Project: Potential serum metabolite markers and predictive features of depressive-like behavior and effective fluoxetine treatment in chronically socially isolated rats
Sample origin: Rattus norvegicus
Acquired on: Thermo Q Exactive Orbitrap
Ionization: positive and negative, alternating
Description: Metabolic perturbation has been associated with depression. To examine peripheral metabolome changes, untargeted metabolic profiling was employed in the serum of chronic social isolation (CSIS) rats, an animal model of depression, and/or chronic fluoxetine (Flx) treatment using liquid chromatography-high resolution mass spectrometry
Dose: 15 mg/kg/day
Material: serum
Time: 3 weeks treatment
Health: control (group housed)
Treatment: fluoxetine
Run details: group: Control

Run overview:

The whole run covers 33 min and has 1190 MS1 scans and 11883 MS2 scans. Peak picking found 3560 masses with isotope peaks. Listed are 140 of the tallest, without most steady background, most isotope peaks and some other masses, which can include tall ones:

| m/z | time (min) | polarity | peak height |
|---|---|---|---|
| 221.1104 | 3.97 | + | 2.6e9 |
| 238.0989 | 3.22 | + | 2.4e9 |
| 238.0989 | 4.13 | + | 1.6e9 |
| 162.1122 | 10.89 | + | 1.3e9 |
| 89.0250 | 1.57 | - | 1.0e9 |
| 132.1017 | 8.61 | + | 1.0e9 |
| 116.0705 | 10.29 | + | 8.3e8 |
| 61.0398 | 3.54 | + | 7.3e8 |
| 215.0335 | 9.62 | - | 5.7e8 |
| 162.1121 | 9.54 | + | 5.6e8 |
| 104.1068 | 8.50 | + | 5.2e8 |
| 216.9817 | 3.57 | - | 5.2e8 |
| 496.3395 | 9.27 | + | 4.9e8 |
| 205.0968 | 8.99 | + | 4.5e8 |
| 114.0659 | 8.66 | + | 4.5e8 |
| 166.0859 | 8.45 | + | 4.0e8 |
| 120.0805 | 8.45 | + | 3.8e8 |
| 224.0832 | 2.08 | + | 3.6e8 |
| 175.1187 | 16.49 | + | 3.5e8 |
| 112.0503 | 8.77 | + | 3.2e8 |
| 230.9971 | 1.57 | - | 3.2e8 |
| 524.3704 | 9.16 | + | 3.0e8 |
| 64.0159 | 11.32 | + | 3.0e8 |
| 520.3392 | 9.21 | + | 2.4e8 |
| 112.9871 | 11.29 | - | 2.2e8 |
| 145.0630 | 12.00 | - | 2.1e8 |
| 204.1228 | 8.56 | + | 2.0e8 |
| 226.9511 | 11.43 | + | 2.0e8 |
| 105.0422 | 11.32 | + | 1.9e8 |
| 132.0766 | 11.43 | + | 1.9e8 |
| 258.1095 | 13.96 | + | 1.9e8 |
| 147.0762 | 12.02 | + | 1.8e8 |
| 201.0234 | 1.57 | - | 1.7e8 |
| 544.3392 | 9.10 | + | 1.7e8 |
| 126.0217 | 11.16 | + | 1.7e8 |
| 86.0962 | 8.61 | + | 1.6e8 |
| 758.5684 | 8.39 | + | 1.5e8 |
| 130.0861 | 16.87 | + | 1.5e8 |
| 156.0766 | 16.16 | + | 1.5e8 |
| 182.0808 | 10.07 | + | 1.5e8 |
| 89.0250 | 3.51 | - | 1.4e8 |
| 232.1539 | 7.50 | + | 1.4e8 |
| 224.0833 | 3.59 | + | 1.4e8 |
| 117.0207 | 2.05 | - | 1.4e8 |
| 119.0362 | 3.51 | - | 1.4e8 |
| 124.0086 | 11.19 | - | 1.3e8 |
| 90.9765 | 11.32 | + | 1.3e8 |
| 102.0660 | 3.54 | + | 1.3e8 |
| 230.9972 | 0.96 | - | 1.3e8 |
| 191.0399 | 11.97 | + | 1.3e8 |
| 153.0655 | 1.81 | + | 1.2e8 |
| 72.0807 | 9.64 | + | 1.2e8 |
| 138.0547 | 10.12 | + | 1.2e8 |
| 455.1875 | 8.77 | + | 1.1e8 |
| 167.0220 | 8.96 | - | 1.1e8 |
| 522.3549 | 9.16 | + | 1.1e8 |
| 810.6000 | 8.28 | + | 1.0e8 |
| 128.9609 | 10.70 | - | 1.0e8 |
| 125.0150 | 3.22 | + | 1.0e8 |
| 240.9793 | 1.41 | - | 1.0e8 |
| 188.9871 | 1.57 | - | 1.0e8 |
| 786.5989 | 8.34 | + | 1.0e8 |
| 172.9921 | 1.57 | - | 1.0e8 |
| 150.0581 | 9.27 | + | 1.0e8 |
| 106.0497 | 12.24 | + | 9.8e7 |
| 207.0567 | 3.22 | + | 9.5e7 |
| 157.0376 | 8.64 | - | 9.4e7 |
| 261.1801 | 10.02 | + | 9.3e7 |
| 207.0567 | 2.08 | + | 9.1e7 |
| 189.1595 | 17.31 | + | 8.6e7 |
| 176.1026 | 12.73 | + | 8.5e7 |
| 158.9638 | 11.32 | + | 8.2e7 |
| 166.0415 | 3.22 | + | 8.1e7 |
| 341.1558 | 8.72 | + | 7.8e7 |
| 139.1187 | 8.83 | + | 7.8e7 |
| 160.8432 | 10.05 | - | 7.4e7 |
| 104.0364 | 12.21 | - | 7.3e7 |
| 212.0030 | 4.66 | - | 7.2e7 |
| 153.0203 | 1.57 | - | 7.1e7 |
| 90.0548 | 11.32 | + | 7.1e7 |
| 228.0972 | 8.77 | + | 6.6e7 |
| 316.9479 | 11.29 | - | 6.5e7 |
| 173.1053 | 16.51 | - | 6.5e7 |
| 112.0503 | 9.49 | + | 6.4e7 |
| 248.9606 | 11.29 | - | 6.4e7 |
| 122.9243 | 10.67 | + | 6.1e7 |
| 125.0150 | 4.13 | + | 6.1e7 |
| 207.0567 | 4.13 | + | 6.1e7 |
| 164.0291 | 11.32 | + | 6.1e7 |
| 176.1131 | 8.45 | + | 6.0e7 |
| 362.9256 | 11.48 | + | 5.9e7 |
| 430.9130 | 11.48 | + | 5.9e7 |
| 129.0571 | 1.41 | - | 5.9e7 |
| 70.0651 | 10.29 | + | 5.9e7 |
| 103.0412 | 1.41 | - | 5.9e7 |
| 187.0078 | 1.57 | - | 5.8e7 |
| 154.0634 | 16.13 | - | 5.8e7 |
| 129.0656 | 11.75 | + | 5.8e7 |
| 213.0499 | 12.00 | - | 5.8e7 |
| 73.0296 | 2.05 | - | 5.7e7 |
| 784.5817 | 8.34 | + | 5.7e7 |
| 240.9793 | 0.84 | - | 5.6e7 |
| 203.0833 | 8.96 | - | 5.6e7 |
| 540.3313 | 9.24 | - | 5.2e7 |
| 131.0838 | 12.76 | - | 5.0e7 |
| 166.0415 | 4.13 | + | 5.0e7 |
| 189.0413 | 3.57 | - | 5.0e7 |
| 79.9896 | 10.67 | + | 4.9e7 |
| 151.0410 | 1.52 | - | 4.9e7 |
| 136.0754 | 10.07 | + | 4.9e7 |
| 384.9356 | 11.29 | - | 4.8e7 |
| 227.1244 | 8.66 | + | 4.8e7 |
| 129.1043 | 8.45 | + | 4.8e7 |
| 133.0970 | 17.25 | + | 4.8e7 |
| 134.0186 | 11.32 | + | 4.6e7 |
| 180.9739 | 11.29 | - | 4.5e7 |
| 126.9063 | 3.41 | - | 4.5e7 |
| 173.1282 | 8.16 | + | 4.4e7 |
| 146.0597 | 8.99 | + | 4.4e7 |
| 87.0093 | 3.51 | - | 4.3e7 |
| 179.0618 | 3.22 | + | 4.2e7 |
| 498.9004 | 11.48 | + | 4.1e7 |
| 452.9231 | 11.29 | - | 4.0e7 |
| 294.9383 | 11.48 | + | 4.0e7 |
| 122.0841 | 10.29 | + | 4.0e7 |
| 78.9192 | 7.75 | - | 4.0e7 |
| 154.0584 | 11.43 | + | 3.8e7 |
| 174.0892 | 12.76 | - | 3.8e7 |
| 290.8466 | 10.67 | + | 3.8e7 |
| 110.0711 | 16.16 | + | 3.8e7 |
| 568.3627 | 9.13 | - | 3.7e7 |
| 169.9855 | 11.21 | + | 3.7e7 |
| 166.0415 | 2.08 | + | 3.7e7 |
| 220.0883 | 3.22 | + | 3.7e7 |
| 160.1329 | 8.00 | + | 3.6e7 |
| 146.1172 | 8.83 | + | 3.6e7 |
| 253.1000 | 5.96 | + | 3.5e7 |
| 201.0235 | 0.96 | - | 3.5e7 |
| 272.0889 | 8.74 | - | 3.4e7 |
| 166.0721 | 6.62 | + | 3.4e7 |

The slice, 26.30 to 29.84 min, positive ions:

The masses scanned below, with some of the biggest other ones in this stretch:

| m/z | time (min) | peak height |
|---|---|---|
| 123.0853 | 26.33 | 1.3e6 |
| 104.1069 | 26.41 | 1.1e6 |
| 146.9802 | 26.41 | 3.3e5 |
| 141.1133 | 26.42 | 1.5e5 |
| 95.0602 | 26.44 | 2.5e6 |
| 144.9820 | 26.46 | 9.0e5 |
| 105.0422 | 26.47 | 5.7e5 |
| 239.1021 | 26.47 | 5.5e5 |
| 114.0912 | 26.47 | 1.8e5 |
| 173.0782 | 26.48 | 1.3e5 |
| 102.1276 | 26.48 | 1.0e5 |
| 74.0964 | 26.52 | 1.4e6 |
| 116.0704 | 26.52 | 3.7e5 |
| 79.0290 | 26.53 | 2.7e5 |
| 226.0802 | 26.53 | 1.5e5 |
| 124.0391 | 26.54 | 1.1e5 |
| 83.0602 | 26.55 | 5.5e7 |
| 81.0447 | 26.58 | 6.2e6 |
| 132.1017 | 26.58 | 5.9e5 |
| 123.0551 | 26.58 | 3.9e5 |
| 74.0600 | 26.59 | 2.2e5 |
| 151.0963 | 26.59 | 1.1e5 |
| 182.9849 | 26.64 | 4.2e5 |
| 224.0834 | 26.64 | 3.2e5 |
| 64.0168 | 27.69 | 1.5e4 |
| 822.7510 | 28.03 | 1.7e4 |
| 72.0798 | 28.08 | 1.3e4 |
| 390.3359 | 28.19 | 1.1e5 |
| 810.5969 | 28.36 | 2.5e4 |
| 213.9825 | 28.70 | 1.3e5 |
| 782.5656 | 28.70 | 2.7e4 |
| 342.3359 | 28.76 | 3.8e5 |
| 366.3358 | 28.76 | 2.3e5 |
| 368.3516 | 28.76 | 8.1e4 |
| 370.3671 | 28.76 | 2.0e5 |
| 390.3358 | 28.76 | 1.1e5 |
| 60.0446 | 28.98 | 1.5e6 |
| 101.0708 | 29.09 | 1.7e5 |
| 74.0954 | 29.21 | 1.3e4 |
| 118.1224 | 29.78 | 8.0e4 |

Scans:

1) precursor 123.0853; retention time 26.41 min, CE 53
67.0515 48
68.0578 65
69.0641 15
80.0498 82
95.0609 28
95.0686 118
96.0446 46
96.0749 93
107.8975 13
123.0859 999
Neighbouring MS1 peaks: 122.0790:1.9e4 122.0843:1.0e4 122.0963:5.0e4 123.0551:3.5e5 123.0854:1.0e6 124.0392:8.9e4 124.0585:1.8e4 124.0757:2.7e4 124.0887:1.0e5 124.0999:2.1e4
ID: Precursor loses HCN to 96.0749. No confident formula. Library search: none.

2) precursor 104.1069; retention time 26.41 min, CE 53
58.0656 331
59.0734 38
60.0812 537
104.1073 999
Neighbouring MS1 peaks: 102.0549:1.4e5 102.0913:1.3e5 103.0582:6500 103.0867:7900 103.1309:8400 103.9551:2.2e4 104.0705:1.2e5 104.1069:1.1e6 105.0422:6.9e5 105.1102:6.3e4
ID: [M]+ of C5H14NO; best candidate, uncertain: Choline, C[N+](C)(C)CCO. Confidence 0.67. Class: Organonitrogen compounds.
Annotated peaks:
58.0656 = C3H8N+ (loss of C2H6O)
60.0812 = C3H10N+ (loss of C2H4O)
104.1073 = C5H14NO+ (precursor)
Candidates for C5H14NO [M]+, with the chance of each:
Choline, C[N+](C)(C)CCO (0.67)
other (0.33)

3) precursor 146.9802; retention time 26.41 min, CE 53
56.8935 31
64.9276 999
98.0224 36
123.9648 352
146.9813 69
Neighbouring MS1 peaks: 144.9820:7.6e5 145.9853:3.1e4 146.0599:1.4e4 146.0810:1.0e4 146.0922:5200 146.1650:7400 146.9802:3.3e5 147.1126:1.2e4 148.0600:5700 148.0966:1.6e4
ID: Likely inorganic or metal-containing ion. Confidence 0.65.

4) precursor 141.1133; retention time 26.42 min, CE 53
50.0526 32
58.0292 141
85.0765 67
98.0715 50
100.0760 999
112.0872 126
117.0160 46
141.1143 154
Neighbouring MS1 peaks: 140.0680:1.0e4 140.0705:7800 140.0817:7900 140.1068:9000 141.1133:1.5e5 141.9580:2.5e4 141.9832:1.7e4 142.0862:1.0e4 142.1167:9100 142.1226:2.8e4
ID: Ion formula C6H13N4+; adduct and structure open. Some main peaks are unassigned, so the spectrum may be mixed.

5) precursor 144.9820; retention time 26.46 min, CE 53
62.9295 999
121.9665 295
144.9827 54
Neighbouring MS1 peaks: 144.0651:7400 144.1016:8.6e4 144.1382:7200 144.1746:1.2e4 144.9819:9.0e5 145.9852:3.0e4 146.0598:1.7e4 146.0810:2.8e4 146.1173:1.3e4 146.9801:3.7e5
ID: Likely inorganic or metal-containing ion. A better scan would help confirm this. Confidence 0.78.

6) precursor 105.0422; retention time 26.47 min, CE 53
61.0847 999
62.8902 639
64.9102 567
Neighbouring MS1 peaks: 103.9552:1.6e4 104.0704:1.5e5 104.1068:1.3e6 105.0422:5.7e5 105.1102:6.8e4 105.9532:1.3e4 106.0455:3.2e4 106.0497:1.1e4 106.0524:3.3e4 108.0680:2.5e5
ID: Ion formula probably C4H6N2Na+. This ion alone may not settle the call.

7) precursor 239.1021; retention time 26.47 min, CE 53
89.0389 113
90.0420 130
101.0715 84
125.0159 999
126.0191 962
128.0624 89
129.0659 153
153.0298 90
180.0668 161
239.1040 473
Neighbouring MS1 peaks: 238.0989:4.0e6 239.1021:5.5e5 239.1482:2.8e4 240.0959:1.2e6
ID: Ion formula C13H17ClNO+; adduct and structure open. What was isolated is the M+1 isotope of that ion.

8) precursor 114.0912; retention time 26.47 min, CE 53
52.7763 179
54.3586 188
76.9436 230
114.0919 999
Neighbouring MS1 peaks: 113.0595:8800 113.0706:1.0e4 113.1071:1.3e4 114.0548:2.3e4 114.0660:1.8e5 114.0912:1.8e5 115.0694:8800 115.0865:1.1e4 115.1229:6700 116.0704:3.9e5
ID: Ion formula probably C6H12NO+. A better scan would help confirm this. The spectrum may be mixed.

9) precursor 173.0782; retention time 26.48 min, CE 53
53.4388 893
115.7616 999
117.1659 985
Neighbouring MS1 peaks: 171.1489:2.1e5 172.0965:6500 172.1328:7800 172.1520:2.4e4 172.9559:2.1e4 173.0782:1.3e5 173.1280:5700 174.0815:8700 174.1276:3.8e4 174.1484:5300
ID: Ion formula probably C6H14NaO4+. This ion alone may not settle the call. Some main peaks are unassigned, so the spectrum may be mixed.

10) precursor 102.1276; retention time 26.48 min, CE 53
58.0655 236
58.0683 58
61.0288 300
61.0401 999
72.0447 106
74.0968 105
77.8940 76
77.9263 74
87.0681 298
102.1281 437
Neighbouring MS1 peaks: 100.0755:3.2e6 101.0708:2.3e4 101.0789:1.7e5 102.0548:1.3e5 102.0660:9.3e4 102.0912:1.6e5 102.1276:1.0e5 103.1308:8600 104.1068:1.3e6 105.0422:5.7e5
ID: C6H16N+; most likely C6H15N as [M+H]+. No structure assigned. Some main peaks are unassigned, so the spectrum may be mixed. The spectrum may be mixed.

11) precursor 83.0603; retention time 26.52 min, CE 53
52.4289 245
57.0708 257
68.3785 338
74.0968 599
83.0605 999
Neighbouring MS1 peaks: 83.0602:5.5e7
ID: Ion formula probably C4H7N2+. Some main peaks are unassigned, so the spectrum may be mixed.

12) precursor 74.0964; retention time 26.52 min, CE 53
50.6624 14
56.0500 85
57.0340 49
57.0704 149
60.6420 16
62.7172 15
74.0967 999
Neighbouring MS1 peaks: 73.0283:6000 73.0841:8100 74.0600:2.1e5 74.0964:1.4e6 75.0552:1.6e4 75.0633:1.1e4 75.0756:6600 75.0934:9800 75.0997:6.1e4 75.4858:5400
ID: Ion formula C4H12N+; adduct and structure open.

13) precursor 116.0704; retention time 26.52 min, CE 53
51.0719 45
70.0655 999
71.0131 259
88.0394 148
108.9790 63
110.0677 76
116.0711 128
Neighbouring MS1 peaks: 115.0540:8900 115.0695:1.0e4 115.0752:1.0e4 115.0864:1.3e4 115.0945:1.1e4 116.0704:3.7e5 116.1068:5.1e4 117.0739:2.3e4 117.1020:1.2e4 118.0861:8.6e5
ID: [M+H]+ of C5H9NO2; best candidate, uncertain: Proline, O=C(O)C1CCCN1. Confidence 0.59. Class: Carboxylic acids and derivatives.
Annotated peaks:
70.0655 = C4H8N+ (loss of CH2O2)
71.0131 = C3H3O2+ (loss of C2H7N)
88.0394 = C3H6NO2+ (loss of C2H4)
116.0711 = C5H10NO2+ (precursor)
Candidates for C5H9NO2 [M+H]+, with the chance of each:
Proline, O=C(O)C1CCCN1 (0.59)
other (0.41)

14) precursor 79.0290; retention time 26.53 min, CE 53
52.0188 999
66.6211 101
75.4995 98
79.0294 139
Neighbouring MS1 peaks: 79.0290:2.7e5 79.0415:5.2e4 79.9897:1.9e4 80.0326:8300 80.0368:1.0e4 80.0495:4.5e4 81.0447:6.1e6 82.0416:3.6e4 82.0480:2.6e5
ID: C4H3N2+; most likely C4H2N2 as [M+H]+. No structure assigned. A better scan would help confirm this. Confidence 0.82.
Annotated peaks:
52.0188 = C3H2N+ (loss of HCN)
79.0294 = C4H3N2+ (precursor)

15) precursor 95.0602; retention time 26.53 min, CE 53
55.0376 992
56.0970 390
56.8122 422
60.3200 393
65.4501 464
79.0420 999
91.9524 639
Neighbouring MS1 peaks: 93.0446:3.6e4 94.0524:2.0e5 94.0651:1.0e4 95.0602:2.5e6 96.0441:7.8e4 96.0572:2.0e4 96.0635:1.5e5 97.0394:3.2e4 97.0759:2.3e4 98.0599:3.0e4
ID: Ion formula C5H7N2+; adduct and structure open. A better scan would help confirm this. Some main peaks are unassigned, so the spectrum may be mixed.

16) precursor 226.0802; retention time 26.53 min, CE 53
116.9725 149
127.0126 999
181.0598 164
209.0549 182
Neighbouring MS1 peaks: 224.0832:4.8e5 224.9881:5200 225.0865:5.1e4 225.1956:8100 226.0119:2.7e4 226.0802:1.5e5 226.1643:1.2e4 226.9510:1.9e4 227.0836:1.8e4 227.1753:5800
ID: Ion formula C12H15ClNO+; adduct and structure open. What was isolated is the M+2 isotope of that ion.

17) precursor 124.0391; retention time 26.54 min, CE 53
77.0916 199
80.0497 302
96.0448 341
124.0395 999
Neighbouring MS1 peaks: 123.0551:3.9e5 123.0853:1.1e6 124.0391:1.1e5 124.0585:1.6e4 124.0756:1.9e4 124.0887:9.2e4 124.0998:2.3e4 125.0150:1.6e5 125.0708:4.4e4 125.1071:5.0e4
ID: C6H6NO2+; most likely C6H5NO2 as [M+H]+. No structure assigned. Confidence 0.77. The spectrum may be mixed.
Annotated peaks:
80.0497 = C5H6N+ (loss of CO2)
96.0448 = C5H6NO+ (loss of CO)
124.0395 = C6H6NO2+ (precursor)
Candidates for C6H5NO2 [M+H]+, with the chance of each:
nicotinic acid, O=C(O)c1cccnc1 (0.48)
Isonicotinic acid, O=C(O)c1ccncc1 (0.25)
Picolinic acid, O=C(O)c1ccccn1 (0.04)
other (0.23)

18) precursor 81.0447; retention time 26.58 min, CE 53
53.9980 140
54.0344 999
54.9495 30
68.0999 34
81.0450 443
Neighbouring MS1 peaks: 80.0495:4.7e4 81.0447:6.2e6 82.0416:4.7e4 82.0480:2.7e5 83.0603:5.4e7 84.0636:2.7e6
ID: C4H5N2+; most likely C4H4N2 as [M+H]+. No structure assigned. Confidence 0.77.
Annotated peaks:
54.0344 = C3H4N+ (loss of HCN)
81.0450 = C4H5N2+ (precursor)
Candidates for C4H4N2 [M+H]+, with the chance of each:
Pyrimidine, c1cncnc1 (0.37)
Pyrazine, c1cnccn1 (0.18)
Pyridazine, c1ccnnc1 (0.05)
other (0.40)

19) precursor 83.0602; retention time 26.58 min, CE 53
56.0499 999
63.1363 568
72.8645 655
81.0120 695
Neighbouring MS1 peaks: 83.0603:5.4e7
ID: Ion formula C4H7N2+; adduct and structure open. A better scan would help confirm this. Some main peaks are unassigned, so the spectrum may be mixed.

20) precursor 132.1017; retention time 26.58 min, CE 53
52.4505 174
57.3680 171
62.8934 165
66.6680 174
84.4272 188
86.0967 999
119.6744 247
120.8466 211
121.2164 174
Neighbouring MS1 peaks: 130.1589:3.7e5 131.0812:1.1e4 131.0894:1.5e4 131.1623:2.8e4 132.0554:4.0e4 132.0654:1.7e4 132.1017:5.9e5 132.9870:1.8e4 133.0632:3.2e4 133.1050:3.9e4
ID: C6H14NO2+; most likely C6H13NO2 as [M+H]+. No structure assigned. Some main peaks are unassigned, so the spectrum may be mixed.

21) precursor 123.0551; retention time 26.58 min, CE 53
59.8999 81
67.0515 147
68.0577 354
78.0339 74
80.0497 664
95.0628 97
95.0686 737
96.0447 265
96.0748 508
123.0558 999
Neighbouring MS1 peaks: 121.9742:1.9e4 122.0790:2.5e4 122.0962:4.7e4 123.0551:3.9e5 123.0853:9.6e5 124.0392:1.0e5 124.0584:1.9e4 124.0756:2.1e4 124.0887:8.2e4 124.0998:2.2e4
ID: Ion formula C6H7N2O+; adduct and structure open. The spectrum may be mixed.

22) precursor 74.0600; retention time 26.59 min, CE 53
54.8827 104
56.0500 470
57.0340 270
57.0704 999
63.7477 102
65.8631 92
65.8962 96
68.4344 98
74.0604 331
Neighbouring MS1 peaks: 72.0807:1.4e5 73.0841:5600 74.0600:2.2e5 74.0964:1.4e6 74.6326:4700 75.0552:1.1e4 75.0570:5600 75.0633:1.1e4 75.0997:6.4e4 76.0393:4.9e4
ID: Ion formula probably C3H8NO+. This spectrum alone may not be enough to confirm it. The spectrum may be mixed.

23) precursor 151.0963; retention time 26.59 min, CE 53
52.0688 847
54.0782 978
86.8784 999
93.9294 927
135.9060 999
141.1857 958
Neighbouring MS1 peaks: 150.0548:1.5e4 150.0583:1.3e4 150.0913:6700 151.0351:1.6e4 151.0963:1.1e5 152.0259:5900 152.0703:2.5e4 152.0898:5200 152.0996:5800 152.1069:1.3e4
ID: C6H15O4+; most likely C6H14O4 as [M+H]+. No structure assigned. Some main peaks are unassigned, so the spectrum may be mixed.

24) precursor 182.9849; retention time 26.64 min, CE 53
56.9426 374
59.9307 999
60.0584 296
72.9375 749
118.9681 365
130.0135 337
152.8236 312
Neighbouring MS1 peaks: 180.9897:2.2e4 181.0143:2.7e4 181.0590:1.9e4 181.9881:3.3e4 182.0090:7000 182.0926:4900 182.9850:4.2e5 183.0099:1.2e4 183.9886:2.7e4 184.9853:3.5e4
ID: Likely inorganic or metal-containing ion. Confidence 0.80.

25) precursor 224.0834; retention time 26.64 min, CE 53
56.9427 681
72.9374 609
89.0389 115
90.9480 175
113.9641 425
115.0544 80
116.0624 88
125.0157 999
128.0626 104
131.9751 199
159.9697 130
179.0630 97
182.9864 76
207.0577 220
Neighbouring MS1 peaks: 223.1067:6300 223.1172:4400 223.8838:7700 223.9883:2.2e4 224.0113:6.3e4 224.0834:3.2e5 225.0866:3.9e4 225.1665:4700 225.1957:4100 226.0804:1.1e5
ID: Precursor loses NH3 to 207.0577. No confident formula. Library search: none.

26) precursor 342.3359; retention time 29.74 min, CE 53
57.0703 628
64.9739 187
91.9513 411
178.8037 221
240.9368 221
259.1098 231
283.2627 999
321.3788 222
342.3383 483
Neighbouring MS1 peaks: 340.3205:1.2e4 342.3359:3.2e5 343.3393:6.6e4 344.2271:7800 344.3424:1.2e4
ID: Ion formula C21H44NO2+; adduct and structure open. A better scan would help confirm this.

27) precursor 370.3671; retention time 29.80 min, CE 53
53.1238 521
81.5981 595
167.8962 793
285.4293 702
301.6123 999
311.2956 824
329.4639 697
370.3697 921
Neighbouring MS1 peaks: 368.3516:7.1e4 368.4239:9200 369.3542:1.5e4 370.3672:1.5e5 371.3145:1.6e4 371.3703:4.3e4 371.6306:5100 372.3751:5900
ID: Ion formula C23H48NO2+; adduct and structure open. A better scan would help confirm this. Some main peaks are unassigned, so the spectrum may be mixed.

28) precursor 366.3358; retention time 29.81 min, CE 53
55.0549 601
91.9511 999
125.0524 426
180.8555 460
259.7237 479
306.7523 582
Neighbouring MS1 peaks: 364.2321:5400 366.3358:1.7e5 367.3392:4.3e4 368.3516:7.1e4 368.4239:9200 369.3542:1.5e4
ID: Ion formula C23H44NO2+; adduct and structure open. A better scan would help confirm this. Some main peaks are unassigned, so the spectrum may be mixed.

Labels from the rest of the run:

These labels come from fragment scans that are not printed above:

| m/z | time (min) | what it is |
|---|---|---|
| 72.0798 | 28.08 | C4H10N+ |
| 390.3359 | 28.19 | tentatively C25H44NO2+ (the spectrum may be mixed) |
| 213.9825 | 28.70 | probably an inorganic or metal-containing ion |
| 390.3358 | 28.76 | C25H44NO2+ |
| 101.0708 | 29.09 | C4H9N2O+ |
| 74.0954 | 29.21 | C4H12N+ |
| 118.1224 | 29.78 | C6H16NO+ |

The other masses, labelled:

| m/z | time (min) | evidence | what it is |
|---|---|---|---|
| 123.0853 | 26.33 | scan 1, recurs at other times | no label (perhaps background, or a peak's tail) |
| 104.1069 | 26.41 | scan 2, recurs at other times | tentatively Choline, C5H14NO [M]+ (perhaps background, or a peak's tail) |
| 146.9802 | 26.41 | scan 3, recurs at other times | probably an inorganic or metal-containing ion (perhaps background, or a peak's tail) |
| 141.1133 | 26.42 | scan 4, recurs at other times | probably C6H13N4+ (the spectrum may be mixed) (perhaps background, or a peak's tail) |
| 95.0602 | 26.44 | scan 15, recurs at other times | probably C5H7N2+ (the spectrum may be mixed) (perhaps background, or a peak's tail) |
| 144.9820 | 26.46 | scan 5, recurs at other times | probably an inorganic or metal-containing ion (perhaps background, or a peak's tail) |
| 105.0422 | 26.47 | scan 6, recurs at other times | tentatively C4H6N2Na+ (perhaps background, or a peak's tail) |
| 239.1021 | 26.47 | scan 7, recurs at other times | perhaps an isotope peak of C13H17ClNO+ (perhaps background, or a peak's tail) |
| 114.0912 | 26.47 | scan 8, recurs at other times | tentatively C6H12NO+ (the spectrum may be mixed) (perhaps background, or a peak's tail) |
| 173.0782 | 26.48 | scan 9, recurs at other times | tentatively C6H14NaO4+ (the spectrum may be mixed) (perhaps background, or a peak's tail) |
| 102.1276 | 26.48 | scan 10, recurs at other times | probably C6H15N [M+H]+ (the spectrum may be mixed) (perhaps background, or a peak's tail) |
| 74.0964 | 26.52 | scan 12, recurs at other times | probably C4H12N+ (perhaps background, or a peak's tail) |
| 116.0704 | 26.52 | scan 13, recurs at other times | tentatively Proline, C5H9NO2 [M+H]+ (perhaps background, or a peak's tail) |
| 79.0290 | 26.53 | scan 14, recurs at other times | probably C4H2N2 [M+H]+ (perhaps background, or a peak's tail) |
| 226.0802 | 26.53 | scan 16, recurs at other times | perhaps an isotope peak of C12H15ClNO+ (perhaps background, or a peak's tail) |
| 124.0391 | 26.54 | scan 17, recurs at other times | probably C6H5NO2 [M+H]+ (the spectrum may be mixed) (perhaps background, or a peak's tail) |
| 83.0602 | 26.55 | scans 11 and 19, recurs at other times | tentatively C4H7N2+ (the spectrum may be mixed) (perhaps background, or a peak's tail) |
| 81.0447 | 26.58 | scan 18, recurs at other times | probably C4H4N2 [M+H]+ (perhaps background, or a peak's tail) |
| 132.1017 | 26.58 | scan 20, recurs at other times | probably C6H13NO2 [M+H]+ (the spectrum may be mixed) (perhaps background, or a peak's tail) |
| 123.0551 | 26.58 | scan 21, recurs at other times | probably C6H7N2O+ (the spectrum may be mixed) (perhaps background, or a peak's tail) |
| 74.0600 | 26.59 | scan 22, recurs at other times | tentatively C3H8NO+ (the spectrum may be mixed) (perhaps background, or a peak's tail) |
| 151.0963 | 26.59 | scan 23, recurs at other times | probably C6H14O4 [M+H]+ (the spectrum may be mixed) (perhaps background, or a peak's tail) |
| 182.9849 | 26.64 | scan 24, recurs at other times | probably an inorganic or metal-containing ion (perhaps background, or a peak's tail) |
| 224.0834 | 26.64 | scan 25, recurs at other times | no label (perhaps background, or a peak's tail) |
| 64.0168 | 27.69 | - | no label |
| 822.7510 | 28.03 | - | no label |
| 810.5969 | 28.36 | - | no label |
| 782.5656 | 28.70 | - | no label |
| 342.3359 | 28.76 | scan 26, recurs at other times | probably C21H44NO2+ (perhaps background, or a peak's tail) |
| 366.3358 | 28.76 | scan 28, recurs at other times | probably C23H44NO2+ (the spectrum may be mixed) (perhaps background, or a peak's tail) |
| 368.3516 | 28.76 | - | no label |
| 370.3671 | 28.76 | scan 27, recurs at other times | probably C23H48NO2+ (the spectrum may be mixed) (perhaps background, or a peak's tail) |
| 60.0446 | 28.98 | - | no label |